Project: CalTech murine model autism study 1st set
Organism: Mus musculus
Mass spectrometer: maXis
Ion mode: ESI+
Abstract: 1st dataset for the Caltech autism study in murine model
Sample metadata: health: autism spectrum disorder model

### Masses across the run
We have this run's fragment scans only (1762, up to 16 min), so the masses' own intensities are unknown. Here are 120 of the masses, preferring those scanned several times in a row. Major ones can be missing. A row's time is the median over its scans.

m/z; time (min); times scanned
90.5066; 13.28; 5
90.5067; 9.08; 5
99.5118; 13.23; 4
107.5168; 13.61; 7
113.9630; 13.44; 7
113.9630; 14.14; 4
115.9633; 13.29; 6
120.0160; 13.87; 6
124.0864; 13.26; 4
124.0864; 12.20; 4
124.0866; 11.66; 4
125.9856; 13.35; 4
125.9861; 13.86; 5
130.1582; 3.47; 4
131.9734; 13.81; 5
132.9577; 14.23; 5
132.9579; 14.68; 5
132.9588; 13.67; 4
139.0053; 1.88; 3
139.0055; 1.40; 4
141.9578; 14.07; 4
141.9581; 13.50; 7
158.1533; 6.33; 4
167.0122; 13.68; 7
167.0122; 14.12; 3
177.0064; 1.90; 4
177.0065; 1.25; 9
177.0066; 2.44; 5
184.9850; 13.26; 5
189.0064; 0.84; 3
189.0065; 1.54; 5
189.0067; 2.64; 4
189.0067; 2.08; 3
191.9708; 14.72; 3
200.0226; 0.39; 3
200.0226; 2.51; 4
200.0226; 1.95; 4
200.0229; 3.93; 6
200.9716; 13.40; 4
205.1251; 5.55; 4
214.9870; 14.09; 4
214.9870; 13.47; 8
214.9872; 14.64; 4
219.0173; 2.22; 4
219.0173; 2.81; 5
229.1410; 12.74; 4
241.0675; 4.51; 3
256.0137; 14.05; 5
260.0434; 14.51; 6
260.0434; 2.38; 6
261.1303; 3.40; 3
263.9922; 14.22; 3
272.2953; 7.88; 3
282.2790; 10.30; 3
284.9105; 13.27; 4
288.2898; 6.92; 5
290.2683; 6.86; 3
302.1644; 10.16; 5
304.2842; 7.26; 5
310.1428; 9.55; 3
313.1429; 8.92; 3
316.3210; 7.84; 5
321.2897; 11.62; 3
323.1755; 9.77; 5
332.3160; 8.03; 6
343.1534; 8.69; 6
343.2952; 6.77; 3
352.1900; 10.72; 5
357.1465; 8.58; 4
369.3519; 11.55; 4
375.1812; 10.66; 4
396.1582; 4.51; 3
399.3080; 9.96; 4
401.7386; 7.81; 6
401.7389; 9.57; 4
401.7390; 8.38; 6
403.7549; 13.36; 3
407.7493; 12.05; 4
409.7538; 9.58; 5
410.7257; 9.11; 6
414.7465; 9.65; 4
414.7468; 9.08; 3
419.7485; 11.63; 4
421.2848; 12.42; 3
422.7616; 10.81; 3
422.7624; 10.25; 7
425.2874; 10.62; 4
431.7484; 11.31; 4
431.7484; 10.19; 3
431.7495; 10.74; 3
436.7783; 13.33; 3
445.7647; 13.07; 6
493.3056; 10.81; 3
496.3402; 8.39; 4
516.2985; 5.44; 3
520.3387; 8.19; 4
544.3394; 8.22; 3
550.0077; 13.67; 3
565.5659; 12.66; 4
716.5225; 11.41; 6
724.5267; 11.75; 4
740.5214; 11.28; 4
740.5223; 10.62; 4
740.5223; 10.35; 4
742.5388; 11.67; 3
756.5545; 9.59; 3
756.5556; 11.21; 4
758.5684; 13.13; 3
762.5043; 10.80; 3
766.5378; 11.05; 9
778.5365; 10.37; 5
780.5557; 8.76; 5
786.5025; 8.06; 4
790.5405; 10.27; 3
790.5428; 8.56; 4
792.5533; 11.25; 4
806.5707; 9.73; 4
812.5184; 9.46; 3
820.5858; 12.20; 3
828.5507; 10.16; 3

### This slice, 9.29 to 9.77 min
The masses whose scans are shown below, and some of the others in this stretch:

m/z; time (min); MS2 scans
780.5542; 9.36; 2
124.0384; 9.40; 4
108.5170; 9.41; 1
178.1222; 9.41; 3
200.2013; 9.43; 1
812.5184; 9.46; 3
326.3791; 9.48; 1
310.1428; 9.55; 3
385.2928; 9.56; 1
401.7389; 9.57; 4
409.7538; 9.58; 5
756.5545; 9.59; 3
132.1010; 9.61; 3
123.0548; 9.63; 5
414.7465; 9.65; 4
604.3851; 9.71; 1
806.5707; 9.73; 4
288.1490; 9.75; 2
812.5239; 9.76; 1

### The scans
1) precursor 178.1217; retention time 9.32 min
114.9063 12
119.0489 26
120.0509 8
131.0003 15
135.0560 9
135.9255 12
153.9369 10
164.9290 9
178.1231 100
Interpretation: Tentative composition C11H16NO+.

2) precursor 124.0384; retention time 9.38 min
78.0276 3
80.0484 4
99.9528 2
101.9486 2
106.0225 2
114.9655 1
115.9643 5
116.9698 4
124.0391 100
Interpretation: Likely formula C6H5NO2 ([M+H]+, ion C6H6NO2+).

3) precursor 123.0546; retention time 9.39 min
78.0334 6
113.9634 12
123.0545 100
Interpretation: Tentative composition C6H7N2O+. This scan alone may not settle the call.

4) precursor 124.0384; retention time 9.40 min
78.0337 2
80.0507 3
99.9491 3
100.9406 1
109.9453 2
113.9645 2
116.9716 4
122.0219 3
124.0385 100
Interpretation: Tentative composition C6H6NO2+. This scan alone may not settle the call.

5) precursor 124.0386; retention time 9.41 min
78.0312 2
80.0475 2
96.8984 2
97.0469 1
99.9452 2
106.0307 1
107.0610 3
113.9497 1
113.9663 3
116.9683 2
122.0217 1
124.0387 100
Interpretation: Tentative composition C6H6NO2+.

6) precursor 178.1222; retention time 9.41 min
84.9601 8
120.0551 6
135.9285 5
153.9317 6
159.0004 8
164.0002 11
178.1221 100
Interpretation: Tentative composition C11H16NO+.

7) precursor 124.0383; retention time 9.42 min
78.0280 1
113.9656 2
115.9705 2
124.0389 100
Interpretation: Tentative composition C6H6NO2+. This scan alone may not settle the call.

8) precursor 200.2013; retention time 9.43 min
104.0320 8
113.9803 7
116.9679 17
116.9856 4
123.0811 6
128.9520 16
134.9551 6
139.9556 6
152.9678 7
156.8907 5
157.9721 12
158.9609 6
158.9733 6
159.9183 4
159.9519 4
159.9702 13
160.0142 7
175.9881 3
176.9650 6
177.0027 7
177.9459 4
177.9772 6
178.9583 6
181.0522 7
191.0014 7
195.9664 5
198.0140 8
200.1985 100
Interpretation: Tentative composition C12H26NO+. This scan alone may not settle the call.

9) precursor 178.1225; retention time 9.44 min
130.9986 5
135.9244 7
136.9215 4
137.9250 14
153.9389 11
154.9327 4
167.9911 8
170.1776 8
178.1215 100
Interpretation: Composition C11H16NO+; not identified further. This scan alone may not settle the call.

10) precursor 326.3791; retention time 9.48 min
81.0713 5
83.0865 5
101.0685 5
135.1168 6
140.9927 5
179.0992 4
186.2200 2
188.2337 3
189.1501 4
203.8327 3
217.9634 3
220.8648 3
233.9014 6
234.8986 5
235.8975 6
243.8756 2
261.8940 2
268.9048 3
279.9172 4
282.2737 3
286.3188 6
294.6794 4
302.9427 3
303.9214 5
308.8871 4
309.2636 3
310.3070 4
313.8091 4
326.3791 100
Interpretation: Tentative composition C22H48N+. This scan alone may not settle the call.

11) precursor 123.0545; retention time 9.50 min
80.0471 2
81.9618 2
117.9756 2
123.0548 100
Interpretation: Tentative composition C6H7N2O+.

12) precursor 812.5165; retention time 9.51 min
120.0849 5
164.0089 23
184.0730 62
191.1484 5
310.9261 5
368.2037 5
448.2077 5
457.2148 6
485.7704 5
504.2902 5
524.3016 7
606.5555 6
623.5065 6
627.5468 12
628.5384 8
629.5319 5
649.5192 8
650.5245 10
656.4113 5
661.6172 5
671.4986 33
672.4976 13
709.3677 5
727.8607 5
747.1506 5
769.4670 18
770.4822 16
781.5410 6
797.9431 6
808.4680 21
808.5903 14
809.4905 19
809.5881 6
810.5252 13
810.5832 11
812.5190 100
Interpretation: Tentative composition C45H76NNaO8P+. Confidence 0.89. Likely class: Glycerophospholipids. This ion alone may not settle the call.
Peak formulas, by exact mass: 812.5190 C45H76NNaO8P+ (precursor) | 770.4822 C43H72NaO8P+• | 769.4670 C42H69NNaO8P+• | 627.5468 C43H72NaO+

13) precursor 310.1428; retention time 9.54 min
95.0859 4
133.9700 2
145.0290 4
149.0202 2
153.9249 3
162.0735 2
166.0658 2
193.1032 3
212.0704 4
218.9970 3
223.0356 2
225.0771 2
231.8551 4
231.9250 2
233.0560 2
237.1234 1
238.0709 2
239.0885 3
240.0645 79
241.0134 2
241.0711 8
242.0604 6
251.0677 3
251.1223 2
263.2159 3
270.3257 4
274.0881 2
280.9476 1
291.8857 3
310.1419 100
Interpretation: Likely formula C19H19NO3 ([M+H]+, ion C19H20NO3+). Confidence 0.82.
Peak formulas, by exact mass: 310.1419 C19H20NO3+ (precursor) | 241.0711 C14H11NO3+• | 240.0645 C14H10NO3+ (loss of C5H10) | 212.0704 C13H10NO2+ (loss of C6H10O) | 145.0290 C9H5O2+ | 95.0859 C7H11+

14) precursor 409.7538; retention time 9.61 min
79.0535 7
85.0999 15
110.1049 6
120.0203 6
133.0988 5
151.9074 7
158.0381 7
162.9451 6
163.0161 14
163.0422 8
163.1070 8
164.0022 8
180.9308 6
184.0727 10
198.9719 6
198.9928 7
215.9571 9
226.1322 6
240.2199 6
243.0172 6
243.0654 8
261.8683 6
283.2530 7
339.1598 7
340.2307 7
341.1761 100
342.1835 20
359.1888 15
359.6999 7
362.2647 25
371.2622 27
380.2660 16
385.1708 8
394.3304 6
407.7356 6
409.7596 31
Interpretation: No confident match or formula.

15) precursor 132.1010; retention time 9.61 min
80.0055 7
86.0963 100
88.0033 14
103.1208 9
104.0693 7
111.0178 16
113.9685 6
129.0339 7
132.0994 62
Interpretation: Tentative formulas, best first: C6H14NO2+ 0.34. Neutral losses: CH2O2 to 86.0963.

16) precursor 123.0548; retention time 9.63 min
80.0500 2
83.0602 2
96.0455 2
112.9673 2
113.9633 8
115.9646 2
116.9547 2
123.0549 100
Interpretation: Tentative composition C6H7N2O+. This scan alone may not settle the call.

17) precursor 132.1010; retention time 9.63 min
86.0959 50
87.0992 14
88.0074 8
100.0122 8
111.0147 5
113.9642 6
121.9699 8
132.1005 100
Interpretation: Tentatively Leucine, CC(C)CC(N)C(=O)O or a related isomer (C6H13NO2, [M+H]+). Confidence 0.56. Likely class: Carboxylic acids and derivatives. This scan alone may not settle the call.
Peak formulas, by exact mass: 132.1005 C6H14NO2+ (precursor) | 86.0959 C5H12N+ (loss of CH2O2)

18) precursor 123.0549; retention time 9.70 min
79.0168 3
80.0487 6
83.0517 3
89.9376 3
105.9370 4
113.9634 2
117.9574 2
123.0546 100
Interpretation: Tentatively Nicotinamide, NC(=O)c1cccnc1 (C6H6N2O, [M+H]+).

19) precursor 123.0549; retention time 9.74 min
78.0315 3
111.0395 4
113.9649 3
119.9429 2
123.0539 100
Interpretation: Likely formula C6H6N2O ([M+H]+, ion C6H7N2O+).

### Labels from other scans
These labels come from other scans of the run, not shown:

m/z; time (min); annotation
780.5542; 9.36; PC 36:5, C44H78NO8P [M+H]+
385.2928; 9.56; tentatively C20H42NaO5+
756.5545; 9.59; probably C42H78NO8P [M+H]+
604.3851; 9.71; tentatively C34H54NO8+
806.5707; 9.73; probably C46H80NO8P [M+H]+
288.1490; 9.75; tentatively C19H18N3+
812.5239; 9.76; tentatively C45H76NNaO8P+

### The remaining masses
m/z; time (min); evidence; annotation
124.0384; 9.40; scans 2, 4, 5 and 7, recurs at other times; probably C6H5NO2 [M+H]+ (perhaps background, or a peak's tail)
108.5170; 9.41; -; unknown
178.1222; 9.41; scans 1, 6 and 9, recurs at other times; tentatively C11H16NO+ (perhaps background, or a peak's tail)
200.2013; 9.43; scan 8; tentatively C12H26NO+
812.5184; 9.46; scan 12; tentatively C45H76NNaO8P+
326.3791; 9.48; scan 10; tentatively C22H48N+
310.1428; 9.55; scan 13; probably C19H19NO3 [M+H]+
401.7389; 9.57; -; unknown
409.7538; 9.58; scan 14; unknown
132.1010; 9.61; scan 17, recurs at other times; tentatively Leucine or an isomer, C6H13NO2 [M+H]+ (perhaps background, or a peak's tail)
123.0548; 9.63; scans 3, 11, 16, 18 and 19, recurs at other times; tentatively Nicotinamide, C6H6N2O [M+H]+ (perhaps background, or a peak's tail)
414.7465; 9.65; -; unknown